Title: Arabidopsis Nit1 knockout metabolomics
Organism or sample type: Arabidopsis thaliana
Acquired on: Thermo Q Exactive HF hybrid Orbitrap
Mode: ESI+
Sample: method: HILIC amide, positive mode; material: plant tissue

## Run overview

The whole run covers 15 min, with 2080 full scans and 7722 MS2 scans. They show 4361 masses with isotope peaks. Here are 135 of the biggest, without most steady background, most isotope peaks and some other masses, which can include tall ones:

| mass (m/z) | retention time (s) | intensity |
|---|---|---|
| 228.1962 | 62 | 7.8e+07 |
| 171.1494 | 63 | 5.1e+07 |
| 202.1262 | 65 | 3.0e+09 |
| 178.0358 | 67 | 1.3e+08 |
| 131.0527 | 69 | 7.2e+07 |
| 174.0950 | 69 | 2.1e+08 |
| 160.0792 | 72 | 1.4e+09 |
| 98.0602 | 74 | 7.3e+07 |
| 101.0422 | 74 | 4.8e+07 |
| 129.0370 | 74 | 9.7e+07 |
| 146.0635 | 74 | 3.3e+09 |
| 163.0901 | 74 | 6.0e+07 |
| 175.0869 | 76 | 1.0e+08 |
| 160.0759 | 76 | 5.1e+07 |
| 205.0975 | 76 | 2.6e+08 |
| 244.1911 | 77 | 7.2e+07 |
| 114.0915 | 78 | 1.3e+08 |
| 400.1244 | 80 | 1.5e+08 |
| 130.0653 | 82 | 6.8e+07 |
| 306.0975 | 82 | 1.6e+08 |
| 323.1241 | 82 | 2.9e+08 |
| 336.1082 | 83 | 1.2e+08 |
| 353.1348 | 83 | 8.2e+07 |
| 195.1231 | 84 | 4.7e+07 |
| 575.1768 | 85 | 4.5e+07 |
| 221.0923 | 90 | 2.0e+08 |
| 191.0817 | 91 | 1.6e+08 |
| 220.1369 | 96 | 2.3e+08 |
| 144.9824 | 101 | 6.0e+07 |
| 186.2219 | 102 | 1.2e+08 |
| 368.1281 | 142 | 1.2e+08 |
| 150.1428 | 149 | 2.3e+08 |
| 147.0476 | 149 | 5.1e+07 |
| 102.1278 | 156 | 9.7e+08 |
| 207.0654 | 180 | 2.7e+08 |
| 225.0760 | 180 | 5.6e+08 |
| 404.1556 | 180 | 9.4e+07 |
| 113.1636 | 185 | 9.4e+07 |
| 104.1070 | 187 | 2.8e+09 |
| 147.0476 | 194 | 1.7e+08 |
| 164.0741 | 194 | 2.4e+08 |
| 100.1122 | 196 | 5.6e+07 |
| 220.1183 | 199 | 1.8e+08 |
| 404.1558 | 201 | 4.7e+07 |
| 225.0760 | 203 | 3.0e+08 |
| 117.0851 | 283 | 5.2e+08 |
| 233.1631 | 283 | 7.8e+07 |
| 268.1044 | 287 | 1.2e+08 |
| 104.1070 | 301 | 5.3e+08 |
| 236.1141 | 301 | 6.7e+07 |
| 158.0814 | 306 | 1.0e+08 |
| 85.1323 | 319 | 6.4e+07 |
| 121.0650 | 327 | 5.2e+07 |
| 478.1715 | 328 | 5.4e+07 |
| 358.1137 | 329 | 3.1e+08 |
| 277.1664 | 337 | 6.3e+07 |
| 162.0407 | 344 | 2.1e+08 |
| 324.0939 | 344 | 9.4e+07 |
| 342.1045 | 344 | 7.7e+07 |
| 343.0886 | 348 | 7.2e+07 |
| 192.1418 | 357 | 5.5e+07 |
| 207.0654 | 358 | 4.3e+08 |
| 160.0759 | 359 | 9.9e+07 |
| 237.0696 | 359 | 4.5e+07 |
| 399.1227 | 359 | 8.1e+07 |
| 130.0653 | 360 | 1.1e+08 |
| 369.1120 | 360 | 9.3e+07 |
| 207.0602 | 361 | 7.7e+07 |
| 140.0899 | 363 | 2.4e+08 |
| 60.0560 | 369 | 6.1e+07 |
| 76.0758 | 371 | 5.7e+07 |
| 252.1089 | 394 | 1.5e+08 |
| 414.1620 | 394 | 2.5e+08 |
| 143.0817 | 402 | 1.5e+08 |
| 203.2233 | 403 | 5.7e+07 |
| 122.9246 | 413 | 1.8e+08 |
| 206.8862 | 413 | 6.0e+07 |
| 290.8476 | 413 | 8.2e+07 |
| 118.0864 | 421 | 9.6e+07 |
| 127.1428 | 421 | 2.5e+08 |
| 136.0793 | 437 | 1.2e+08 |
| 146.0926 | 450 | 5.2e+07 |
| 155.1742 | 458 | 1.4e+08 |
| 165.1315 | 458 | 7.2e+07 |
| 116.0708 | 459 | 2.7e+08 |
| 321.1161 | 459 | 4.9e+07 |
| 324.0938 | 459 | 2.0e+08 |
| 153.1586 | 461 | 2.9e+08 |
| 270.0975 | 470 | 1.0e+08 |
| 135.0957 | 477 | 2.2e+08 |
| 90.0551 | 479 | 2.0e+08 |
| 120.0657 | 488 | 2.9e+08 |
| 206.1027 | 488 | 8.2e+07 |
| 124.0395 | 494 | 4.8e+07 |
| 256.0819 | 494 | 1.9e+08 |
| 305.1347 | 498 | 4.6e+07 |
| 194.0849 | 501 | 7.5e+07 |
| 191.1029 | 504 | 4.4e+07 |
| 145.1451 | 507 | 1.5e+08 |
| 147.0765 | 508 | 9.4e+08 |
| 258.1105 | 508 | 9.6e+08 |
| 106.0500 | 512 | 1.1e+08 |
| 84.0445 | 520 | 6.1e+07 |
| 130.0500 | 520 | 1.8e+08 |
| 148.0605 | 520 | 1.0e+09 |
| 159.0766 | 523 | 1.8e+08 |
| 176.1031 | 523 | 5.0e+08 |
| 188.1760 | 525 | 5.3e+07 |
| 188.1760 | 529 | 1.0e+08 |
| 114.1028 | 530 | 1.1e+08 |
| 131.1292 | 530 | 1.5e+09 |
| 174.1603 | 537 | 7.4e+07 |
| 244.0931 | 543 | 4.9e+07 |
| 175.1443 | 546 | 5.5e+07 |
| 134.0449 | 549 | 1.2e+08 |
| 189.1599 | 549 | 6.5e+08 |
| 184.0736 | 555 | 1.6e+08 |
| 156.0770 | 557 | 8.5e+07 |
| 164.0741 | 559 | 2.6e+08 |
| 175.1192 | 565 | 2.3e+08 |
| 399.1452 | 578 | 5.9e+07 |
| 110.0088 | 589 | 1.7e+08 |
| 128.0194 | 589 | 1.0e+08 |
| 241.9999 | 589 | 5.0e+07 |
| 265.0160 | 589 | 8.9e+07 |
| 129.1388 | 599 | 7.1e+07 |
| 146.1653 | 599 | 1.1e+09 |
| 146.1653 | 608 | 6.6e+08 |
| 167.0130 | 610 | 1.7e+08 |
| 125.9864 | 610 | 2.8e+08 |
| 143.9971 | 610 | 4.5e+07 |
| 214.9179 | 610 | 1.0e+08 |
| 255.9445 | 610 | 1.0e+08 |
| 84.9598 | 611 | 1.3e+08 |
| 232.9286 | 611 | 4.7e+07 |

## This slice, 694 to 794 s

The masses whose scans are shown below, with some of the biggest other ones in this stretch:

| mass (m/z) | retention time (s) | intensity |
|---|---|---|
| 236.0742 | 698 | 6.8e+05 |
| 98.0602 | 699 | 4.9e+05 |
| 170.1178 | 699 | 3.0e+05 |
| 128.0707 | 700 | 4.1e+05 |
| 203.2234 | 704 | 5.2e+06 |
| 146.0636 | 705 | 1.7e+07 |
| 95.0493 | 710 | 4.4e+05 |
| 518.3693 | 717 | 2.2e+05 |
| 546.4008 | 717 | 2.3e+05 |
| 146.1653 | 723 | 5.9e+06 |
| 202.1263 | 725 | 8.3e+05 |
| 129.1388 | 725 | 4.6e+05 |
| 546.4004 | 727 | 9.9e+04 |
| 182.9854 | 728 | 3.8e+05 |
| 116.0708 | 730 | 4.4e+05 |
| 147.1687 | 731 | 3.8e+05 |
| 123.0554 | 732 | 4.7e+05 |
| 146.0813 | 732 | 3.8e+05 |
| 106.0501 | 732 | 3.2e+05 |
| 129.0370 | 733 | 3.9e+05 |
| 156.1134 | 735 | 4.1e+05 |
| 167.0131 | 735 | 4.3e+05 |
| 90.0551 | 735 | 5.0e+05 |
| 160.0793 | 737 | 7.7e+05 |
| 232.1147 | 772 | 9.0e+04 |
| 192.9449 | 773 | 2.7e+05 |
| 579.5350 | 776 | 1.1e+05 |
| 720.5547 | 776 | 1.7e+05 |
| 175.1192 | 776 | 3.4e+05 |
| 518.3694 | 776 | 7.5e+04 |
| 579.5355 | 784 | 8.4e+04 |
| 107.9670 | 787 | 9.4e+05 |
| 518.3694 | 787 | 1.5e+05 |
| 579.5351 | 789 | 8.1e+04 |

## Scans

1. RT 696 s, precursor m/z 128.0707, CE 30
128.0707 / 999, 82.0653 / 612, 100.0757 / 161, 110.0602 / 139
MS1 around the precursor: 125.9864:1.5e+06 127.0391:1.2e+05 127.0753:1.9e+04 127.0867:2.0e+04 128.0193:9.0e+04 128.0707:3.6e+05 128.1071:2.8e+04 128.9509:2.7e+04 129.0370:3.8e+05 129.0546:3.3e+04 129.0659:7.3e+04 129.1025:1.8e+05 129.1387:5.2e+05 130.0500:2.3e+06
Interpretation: The ion is C6H10NO2+.
Peaks:
  82.0653 C5H8N+ (CH2O2 lost)
  100.0757 C5H10NO+ (CO lost)
  110.0602 C6H8NO+ (H2O lost)
  128.0707 precursor

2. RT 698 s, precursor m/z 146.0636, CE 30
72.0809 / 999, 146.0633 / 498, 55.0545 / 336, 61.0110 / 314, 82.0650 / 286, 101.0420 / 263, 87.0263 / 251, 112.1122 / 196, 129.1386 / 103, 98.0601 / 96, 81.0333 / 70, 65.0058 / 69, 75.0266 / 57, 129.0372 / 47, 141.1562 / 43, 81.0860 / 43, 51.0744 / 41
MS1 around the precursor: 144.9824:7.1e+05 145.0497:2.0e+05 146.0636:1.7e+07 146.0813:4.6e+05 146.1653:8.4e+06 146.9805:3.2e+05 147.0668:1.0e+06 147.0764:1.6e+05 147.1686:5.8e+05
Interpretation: The ion is C6H12NOS+. Likely class: Sulfoxides.
Peaks:
  55.0545 C4H7+ (C2H5NOS lost)
  61.0110 C2H5S+ (C4H7NO lost)
  65.0058 CH5OS+ (C5H7N lost)
  72.0809 C4H10N+ (C2H2OS lost)
  75.0266 C3H7S+ (C3H5NO lost)
  81.0333 C5H5O+
  82.0650 C5H8N+ (CH4OS lost)
  87.0263 C4H7S+ (C2H5NO lost)
  98.0601 C5H8NO+ (CH4S lost)
  101.0420 C5H9S+ (CH3NO lost)
  129.0372 C6H9OS+ (NH3 lost)
  146.0633 precursor

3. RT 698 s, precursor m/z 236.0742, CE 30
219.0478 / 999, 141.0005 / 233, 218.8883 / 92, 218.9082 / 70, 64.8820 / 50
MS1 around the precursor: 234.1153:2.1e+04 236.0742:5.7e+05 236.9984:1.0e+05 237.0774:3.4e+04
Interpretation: The ion is C12H14NO2S+.
Peaks:
  141.0005 C6H5O2S+ (C6H9N lost)
  219.0478 C12H11O2S+ (NH3 lost)

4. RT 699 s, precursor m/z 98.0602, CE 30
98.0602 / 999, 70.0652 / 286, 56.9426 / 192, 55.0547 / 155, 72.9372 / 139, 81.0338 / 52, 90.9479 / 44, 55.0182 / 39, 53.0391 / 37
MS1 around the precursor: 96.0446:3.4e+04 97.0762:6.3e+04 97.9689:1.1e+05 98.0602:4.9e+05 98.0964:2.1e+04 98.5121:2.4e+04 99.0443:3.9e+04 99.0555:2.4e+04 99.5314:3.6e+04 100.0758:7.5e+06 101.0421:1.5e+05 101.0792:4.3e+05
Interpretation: The ion is C5H8NO+.
Peaks:
  53.0391 C4H5+ (CH3NO lost)
  55.0182 C3H3O+ (C2H5N lost)
  55.0547 C4H7+ (HNCO lost)
  70.0652 C4H8N+ (CO lost)
  81.0338 C5H5O+ (NH3 lost)
  98.0602 precursor

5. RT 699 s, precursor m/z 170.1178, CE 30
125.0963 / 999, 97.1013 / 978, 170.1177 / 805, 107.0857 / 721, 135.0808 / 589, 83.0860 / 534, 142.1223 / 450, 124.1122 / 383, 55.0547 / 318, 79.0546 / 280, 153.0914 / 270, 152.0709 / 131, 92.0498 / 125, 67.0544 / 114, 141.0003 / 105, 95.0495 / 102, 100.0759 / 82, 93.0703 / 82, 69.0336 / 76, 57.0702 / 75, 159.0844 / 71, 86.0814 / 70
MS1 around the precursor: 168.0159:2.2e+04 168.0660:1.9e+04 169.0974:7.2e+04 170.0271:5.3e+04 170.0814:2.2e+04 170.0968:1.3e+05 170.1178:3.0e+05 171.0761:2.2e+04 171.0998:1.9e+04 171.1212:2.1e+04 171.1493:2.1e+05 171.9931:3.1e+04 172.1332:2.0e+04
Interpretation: The ion is C9H16NO2+.
Candidates for C9H17NO3 [M+H-H2O]+, with the chance of each:
  9-amino-9-oxononanoic acid, NC(=O)CCCCCCCC(=O)O: 10%
  not listed: 90%
Peaks:
  55.0547 C4H7+
  57.0702 C4H9+
  67.0544 C5H7+
  69.0336 C4H5O+
  79.0546 C6H7+ (C3H9NO2 lost)
  83.0860 C6H11+ (C3H5NO2 lost)
  92.0498 C6H6N+
  93.0703 C7H9+ (C2H7NO2 lost)
  95.0495 C6H7O+ (C3H9NO lost)
  97.1013 C7H13+ (C2H3NO2 lost)
  100.0759 C5H10NO+ (C4H6O lost)
  107.0857 C8H11+ (CH5NO2 lost)
  124.1122 C8H14N+ (CH2O2 lost)
  125.0963 C8H13O+ (CH3NO lost)
  135.0808 C9H11O+ (H2O + NH3 lost)
  142.1223 C8H16NO+ (CO lost)
  153.0914 C9H13O2+ (NH3 lost)
  170.1177 precursor

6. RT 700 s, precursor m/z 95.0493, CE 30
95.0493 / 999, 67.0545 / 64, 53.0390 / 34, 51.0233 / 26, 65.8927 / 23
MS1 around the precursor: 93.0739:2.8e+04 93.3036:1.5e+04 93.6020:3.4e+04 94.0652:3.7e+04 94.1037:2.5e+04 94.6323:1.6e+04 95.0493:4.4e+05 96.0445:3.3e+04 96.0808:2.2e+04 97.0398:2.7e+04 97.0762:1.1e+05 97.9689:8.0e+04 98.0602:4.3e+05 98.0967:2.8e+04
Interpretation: The ion is C6H7O+. May be an in-source fragment.
Peaks:
  51.0233 C4H3+ (C2H4O lost)
  53.0390 C4H5+ (C2H2O lost)
  67.0545 C5H7+ (CO lost)
  95.0493 precursor

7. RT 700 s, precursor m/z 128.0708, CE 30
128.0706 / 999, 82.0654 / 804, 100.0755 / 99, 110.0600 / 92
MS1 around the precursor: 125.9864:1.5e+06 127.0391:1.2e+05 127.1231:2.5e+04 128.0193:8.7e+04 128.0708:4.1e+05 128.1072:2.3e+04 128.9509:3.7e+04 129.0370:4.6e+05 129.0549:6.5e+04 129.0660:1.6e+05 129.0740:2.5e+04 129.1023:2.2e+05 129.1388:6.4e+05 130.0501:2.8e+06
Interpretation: The ion is C6H10NO2+.
Peaks:
  82.0654 C5H8N+ (CH2O2 lost)
  100.0755 C5H10NO+ (CO lost)
  110.0600 C6H8NO+ (H2O lost)
  128.0706 precursor

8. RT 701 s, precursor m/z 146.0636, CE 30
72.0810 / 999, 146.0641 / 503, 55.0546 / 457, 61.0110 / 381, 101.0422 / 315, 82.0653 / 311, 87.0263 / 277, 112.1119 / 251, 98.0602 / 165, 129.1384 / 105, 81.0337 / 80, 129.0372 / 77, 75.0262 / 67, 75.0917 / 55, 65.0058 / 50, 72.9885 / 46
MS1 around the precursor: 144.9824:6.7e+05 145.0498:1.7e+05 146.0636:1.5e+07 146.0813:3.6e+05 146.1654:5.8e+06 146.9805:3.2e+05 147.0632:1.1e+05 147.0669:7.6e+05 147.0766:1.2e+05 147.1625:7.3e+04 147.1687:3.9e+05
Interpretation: The ion is C6H12NOS+.
Peaks:
  55.0546 C4H7+ (C2H5NOS lost)
  61.0110 C2H5S+ (C4H7NO lost)
  65.0058 CH5OS+ (C5H7N lost)
  72.0810 C4H10N+ (C2H2OS lost)
  75.0262 C3H7S+ (C3H5NO lost)
  81.0337 C5H5O+
  82.0653 C5H8N+ (CH4OS lost)
  87.0263 C4H7S+ (C2H5NO lost)
  98.0602 C5H8NO+ (CH4S lost)
  101.0422 C5H9S+ (CH3NO lost)
  129.0372 C6H9OS+ (NH3 lost)
  146.0641 precursor

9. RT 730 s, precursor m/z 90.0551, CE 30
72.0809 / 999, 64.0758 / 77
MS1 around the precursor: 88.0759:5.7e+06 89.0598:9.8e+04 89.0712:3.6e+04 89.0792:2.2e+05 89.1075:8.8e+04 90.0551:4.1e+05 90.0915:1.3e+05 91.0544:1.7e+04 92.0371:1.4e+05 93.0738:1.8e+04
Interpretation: The ion is C3H8NO2+. A better scan would help confirm this. Much of the strong signal is not assigned to this ion.

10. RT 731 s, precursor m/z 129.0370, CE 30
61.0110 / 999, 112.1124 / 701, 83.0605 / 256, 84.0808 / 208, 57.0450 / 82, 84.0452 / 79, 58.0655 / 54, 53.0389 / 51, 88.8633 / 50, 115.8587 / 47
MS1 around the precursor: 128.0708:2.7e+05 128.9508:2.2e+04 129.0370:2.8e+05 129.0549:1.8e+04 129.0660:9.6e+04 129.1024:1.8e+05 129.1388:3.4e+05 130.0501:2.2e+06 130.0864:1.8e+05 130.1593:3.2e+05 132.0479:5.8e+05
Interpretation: Low-mass fragments fit 83.0605 C4H7N2+, 57.0450 C2H5N2+, 53.0389 C4H5+. The spectrum may be mixed.

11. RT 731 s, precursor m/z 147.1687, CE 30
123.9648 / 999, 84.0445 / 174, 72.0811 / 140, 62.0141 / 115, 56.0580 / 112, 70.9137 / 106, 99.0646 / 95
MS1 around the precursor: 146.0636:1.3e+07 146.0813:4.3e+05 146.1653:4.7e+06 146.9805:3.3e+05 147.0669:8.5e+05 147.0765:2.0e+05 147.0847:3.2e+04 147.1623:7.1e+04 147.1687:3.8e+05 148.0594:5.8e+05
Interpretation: The ion is C7H20N3+. The selected precursor is its M+1 isotope peak. The spectrum may be mixed.

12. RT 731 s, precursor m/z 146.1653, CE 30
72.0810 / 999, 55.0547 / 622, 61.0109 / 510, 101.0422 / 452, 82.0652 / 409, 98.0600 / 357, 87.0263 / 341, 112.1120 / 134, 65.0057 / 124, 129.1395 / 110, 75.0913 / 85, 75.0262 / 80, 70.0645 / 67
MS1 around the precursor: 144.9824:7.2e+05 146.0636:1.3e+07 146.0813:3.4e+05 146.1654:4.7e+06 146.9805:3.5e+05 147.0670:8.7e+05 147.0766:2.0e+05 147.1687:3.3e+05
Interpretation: Tentatively spermidine, NCCCCNCCCN (C7H19N3, [M+H]+). The spectrum may be mixed.

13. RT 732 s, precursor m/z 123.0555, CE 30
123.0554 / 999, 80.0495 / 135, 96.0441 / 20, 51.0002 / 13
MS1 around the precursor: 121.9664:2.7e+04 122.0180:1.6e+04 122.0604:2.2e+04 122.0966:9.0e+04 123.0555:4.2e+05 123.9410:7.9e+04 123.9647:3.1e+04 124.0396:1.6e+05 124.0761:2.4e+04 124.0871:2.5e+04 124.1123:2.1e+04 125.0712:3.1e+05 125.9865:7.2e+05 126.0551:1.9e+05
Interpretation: Tentatively Nicotinamide, NC(=O)c1cccnc1 (C6H6N2O, [M+H]+).
Candidates for C6H6N2O [M+H]+, with the chance of each:
  Nicotinamide, NC(=O)c1cccnc1: 54%
  Isonicotinamide, NC(=O)c1ccncc1: 14%
  4,5-dihydro-1H-pyrrolo[3,4-b]pyrrol-6-one, O=C1NCc2cc[nH]c21: 3%
  not listed: 29%
Peaks:
  80.0495 C5H6N+ (HNCO lost)
  96.0441 C5H6NO+ (HCN lost)
  123.0554 precursor

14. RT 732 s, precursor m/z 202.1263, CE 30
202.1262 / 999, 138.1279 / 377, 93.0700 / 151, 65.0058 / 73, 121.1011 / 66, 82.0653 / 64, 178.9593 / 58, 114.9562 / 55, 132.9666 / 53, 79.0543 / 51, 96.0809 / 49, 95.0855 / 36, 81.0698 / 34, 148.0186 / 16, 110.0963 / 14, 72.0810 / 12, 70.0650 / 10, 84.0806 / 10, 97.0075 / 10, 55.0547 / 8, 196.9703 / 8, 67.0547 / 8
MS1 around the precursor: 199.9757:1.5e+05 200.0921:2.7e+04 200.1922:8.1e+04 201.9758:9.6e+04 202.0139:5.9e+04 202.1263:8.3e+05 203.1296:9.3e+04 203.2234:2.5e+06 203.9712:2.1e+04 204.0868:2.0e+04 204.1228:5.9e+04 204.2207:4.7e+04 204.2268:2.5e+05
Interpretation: Likely 9-methanesulfinylnonanenitrile, C[S+]([O-])CCCCCCCCC#N (C10H19NOS, [M+H]+). Likely class: Sulfoxides.
Candidates for C10H19NOS [M+H]+, with the chance of each:
  9-methanesulfinylnonanenitrile, C[S+]([O-])CCCCCCCCC#N: 78%
  not listed: 22%
Peaks:
  65.0058 CH5OS+
  79.0543 C6H7+
  81.0698 C6H9+
  82.0653 C5H8N+ from *CCCCC#N
  93.0700 C7H9+
  95.0855 C7H11+
  96.0809 C6H10N+ from *CCCCCC#N
  121.1011 C9H13+
  138.1279 C9H16N+ from *CCCCCCCCC#N
  202.1262 precursor

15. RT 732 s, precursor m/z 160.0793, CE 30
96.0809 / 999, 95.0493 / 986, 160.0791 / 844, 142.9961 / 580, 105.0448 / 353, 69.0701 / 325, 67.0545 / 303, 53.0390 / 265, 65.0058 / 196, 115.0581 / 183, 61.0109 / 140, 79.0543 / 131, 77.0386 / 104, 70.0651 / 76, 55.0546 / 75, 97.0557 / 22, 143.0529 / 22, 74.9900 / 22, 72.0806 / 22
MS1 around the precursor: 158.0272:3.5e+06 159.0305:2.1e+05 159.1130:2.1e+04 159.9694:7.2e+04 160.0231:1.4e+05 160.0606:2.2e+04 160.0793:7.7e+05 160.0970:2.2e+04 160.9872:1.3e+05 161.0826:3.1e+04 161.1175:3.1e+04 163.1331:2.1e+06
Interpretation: Tentatively 6-methylsulfinylhexanenitrile, C[S+]([O-])CCCCCC#N (C7H13NOS, [M+H]+).
Candidates for C7H13NOS [M+H]+, with the chance of each:
  6-methylsulfinylhexanenitrile, C[S+]([O-])CCCCCC#N: 52%
  6-(methylthio)hexanenitrile oxide, CSCCCCCC#[N+][O-]: 7%
  not listed: 41%
Peaks:
  53.0390 C4H5+
  55.0546 C4H7+
  61.0109 C2H5S+ (C5H9NO lost)
  65.0058 CH5OS+ (C6H9N lost)
  67.0545 C5H7+ (C2H7NOS lost)
  69.0701 C5H9+ (C2H5NOS lost)
  70.0651 C4H8N+ (C3H6OS lost)
  77.0386 C6H5+
  79.0543 C6H7+
  95.0493 C6H7O+
  96.0809 C6H10N+ (CH4OS lost)
  115.0581 C6H11S+ (CH3NO lost)
  160.0791 precursor

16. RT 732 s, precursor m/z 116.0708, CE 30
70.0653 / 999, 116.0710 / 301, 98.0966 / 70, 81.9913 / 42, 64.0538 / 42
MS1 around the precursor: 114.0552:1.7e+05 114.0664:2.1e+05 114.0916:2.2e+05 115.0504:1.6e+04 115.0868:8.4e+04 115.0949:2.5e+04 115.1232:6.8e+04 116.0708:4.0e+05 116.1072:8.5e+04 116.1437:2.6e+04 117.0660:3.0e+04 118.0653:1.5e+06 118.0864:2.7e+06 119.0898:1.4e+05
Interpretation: Likely formula C5H9NO2 ([M+H]+, ion C5H10NO2+). Likely class: Carboxylic acids and derivatives.
Candidates for C5H9NO2 [M+H]+, with the chance of each:
  Proline, O=C(O)C1CCCN1: 36%
  not listed: 64%
Peaks:
  70.0653 C4H8N+ (CH2O2 lost)
  116.0710 precursor

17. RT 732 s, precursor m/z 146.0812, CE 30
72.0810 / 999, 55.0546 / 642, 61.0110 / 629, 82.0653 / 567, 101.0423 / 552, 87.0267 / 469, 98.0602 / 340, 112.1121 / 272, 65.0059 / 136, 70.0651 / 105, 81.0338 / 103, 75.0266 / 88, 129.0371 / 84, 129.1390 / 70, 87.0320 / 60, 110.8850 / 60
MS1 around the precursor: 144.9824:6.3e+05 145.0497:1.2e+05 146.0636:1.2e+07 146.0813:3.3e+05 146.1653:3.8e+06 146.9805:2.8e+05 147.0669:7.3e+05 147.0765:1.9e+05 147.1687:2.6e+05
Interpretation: [M+H]+ of C6H11NO3; a weak lead is N-Isobutyrylglycine, CC(C)C(=O)NCC(=O)O or something close to it. The spectrum may be mixed.
Candidates for C6H11NO3 [M+H]+, with the chance of each:
  N-Isobutyrylglycine, CC(C)C(=O)NCC(=O)O: 26%
  O=C(O)C1CCC(O)CN1: 4%
  not listed: 70%
Peaks:
  55.0546 C4H7+ (C2H5NO3 lost)
  70.0651 C4H8N+ (C2H4O3 lost)
  72.0810 C4H10N+ (C2H2O3 lost)
  81.0338 C5H5O+
  82.0653 C5H8N+ (CH2O2 + H2O lost)
  98.0602 C5H8NO+ (CH4O2 lost)

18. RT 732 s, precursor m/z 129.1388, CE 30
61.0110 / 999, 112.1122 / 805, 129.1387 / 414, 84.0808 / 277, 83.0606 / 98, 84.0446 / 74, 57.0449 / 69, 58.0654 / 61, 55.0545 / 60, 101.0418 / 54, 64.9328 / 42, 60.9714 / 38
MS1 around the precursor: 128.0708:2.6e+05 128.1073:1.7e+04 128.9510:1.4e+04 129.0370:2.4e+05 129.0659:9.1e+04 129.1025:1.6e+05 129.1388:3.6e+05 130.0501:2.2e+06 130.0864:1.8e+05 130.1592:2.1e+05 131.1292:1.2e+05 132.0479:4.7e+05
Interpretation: Likely formula C7H16N2 ([M+H]+, ion C7H17N2+). A better scan would help confirm this. The spectrum may be mixed.
Peaks:
  55.0545 C4H7+ (C3H10N2 lost)
  57.0449 C2H5N2+ (C5H12 lost)
  58.0654 C3H8N+ (C4H9N lost)
  84.0808 C5H10N+ (C2H7N lost)
  112.1122 C7H14N+ (NH3 lost)
  129.1387 precursor

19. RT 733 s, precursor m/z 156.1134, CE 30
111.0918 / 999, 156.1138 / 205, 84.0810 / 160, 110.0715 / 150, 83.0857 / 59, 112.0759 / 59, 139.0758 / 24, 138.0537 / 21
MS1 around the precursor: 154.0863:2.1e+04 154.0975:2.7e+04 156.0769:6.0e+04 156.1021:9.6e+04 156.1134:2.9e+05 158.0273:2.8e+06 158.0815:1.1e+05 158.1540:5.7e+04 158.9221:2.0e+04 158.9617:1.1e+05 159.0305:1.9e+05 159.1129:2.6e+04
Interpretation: Likely formula C7H13N3O ([M+H]+, ion C7H14N3O+). Likely class: Carboxylic acids and derivatives.
Peaks:
  83.0857 C6H11+ (CH3N3O lost)
  84.0810 C5H10N+ (C2H4N2O lost)
  110.0715 C5H8N3+ (C2H6O lost)
  111.0918 C6H11N2+ (CH3NO lost)
  112.0759 C6H10NO+ (CH4N2 lost)
  156.1138 precursor

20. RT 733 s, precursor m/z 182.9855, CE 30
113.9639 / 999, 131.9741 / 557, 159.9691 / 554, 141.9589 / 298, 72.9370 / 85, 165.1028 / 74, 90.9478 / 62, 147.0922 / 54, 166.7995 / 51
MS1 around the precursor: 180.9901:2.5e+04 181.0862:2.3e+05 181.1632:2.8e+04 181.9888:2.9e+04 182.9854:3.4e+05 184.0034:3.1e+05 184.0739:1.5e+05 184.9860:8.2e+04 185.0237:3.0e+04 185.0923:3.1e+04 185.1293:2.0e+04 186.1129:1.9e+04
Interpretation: Likely inorganic or metal-containing ion.

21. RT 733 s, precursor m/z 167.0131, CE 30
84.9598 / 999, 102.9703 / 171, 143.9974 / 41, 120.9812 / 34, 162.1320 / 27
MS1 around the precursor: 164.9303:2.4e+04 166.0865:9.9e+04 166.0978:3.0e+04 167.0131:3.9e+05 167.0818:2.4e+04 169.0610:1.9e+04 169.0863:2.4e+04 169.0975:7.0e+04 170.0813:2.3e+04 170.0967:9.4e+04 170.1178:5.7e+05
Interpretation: Likely inorganic or metal-containing ion.

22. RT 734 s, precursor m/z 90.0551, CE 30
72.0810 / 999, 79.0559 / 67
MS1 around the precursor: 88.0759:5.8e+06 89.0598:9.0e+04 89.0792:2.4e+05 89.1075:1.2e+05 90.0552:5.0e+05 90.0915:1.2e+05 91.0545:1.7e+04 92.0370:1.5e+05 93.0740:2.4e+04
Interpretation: The ion is C3H8NO2+. A better scan would help confirm this. Much of the strong signal is not assigned to this ion.

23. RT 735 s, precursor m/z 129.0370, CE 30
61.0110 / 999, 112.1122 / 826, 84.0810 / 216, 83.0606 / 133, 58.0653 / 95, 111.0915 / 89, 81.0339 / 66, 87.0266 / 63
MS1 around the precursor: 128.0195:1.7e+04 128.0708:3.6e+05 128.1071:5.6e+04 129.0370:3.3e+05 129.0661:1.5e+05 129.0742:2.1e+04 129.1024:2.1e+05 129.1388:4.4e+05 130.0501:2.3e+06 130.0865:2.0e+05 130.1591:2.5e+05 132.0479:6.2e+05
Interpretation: Low-mass fragments fit 83.0606 C4H7N2+, 81.0339 C5H5O+. The spectrum may be mixed.

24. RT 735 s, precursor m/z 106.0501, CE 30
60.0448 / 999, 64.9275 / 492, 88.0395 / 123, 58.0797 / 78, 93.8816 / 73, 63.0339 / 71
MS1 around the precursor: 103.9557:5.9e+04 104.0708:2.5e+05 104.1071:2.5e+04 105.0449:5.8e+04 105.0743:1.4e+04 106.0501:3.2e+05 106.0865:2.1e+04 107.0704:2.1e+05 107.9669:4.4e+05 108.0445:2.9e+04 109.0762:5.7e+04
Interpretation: Likely formula C3H7NO3 ([M+H]+, ion C3H8NO3+). A better scan would help confirm this.
Candidates for C3H7NO3 [M+H]+, with the chance of each:
  SERINE, NC(CO)C(=O)O: 27%
  not listed: 73%
Peaks:
  60.0448 C2H6NO+ (CH2O2 lost)
  88.0395 C3H6NO2+ (H2O lost)

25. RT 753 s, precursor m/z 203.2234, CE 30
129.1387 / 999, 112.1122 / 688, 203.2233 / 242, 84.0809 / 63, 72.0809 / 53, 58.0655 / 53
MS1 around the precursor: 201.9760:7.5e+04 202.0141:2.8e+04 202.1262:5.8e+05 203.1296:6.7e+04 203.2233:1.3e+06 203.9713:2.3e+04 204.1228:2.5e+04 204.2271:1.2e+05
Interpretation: Level 2: Spermine | C10H26N4 | [M+H]+ | NCCCNCCCCNCCCN. (Organonitrogen compounds).
Peaks:
  58.0655 C3H8N+
  72.0809 C4H10N+
  84.0809 C5H10N+
  129.1387 C7H17N2+ from *CCCCNCCCN
  203.2233 precursor

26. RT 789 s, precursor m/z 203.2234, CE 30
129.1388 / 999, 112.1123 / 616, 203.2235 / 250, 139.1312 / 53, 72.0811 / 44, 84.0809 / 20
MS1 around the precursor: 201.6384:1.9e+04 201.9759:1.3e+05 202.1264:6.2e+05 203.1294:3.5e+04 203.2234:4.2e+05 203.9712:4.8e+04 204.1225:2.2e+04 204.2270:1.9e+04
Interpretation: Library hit: Spermine; C10H26N4; [M+H]+; C(CCNCCCN)CNCCCN. Belongs to Organic nitrogen compounds > Organonitrogen compounds.
Peaks:
  72.0811 C4H10N+
  84.0809 C5H10N+
  129.1388 C7H17N2+ from *CCCCNCCCN
  203.2235 precursor

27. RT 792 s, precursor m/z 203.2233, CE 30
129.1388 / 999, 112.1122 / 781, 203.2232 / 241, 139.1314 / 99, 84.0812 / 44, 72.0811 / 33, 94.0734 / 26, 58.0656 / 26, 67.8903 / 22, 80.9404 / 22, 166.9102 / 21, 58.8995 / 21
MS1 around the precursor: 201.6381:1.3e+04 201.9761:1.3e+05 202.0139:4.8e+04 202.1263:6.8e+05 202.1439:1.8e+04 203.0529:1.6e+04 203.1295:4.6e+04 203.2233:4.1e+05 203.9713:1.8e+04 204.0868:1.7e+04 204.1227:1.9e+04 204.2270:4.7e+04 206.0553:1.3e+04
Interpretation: C10H26N4, seen as [M+H]+. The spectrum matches Spermine, NCCCNCCCCNCCCN (MSI level 2).
Peaks:
  58.0656 C3H8N+
  72.0811 C4H10N+
  84.0812 C5H10N+
  129.1388 C7H17N2+ from *CCCCNCCCN
  203.2232 precursor

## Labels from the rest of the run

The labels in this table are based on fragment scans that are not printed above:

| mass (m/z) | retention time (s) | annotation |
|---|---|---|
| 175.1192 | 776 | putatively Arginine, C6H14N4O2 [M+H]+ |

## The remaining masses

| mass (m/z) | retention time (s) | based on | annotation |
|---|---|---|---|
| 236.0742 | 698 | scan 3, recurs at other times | C12H14NO2S+ (perhaps background, or a peak's tail) |
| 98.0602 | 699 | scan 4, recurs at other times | C5H8NO+ (perhaps background, or a peak's tail) |
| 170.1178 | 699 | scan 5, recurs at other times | C9H16NO2+ (perhaps background, or a peak's tail) |
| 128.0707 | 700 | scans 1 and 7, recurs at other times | C6H10NO2+ (perhaps background, or a peak's tail) |
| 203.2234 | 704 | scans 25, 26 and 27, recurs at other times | putatively Spermine, C10H26N4 [M+H]+ (perhaps background, or a peak's tail) |
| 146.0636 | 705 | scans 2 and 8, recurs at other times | C6H12NOS+ (perhaps background, or a peak's tail) |
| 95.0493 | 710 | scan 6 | C6H7O+ |
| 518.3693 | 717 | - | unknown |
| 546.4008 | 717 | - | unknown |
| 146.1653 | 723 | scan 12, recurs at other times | tentatively spermidine, C7H19N3 [M+H]+ (the spectrum may be mixed) (perhaps background, or a peak's tail) |
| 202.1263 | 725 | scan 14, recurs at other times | likely 9-methanesulfinylnonanenitrile, C10H19NOS [M+H]+ (perhaps background, or a peak's tail) |
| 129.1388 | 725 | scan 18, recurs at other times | probably C7H16N2 [M+H]+ (the spectrum may be mixed) (perhaps background, or a peak's tail) |
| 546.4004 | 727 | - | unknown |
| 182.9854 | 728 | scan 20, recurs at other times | probably an inorganic or metal-containing ion (perhaps background, or a peak's tail) |
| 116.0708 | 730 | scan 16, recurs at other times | probably C5H9NO2 [M+H]+ (perhaps background, or a peak's tail) |
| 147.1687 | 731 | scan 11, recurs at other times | perhaps an isotope peak of C7H20N3+ (perhaps background, or a peak's tail) |
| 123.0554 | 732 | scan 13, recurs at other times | tentatively Nicotinamide, C6H6N2O [M+H]+ (perhaps background, or a peak's tail) |
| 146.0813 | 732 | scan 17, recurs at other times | tentatively N-Isobutyrylglycine or an isomer, C6H11NO3 [M+H]+ (the spectrum may be mixed) (perhaps background, or a peak's tail) |
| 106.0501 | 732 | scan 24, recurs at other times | probably C3H7NO3 [M+H]+ (perhaps background, or a peak's tail) |
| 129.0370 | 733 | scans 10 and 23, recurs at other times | unknown (perhaps background, or a peak's tail) |
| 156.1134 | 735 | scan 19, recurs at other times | probably C7H13N3O [M+H]+ (perhaps background, or a peak's tail) |
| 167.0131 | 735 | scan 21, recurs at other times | probably an inorganic or metal-containing ion (perhaps background, or a peak's tail) |
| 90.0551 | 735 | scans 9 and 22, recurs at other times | probably C3H8NO2+ (the spectrum may be mixed) (perhaps background, or a peak's tail) |
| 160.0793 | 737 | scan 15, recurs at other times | tentatively 6-methylsulfinylhexanenitrile, C7H13NOS [M+H]+ (perhaps background, or a peak's tail) |
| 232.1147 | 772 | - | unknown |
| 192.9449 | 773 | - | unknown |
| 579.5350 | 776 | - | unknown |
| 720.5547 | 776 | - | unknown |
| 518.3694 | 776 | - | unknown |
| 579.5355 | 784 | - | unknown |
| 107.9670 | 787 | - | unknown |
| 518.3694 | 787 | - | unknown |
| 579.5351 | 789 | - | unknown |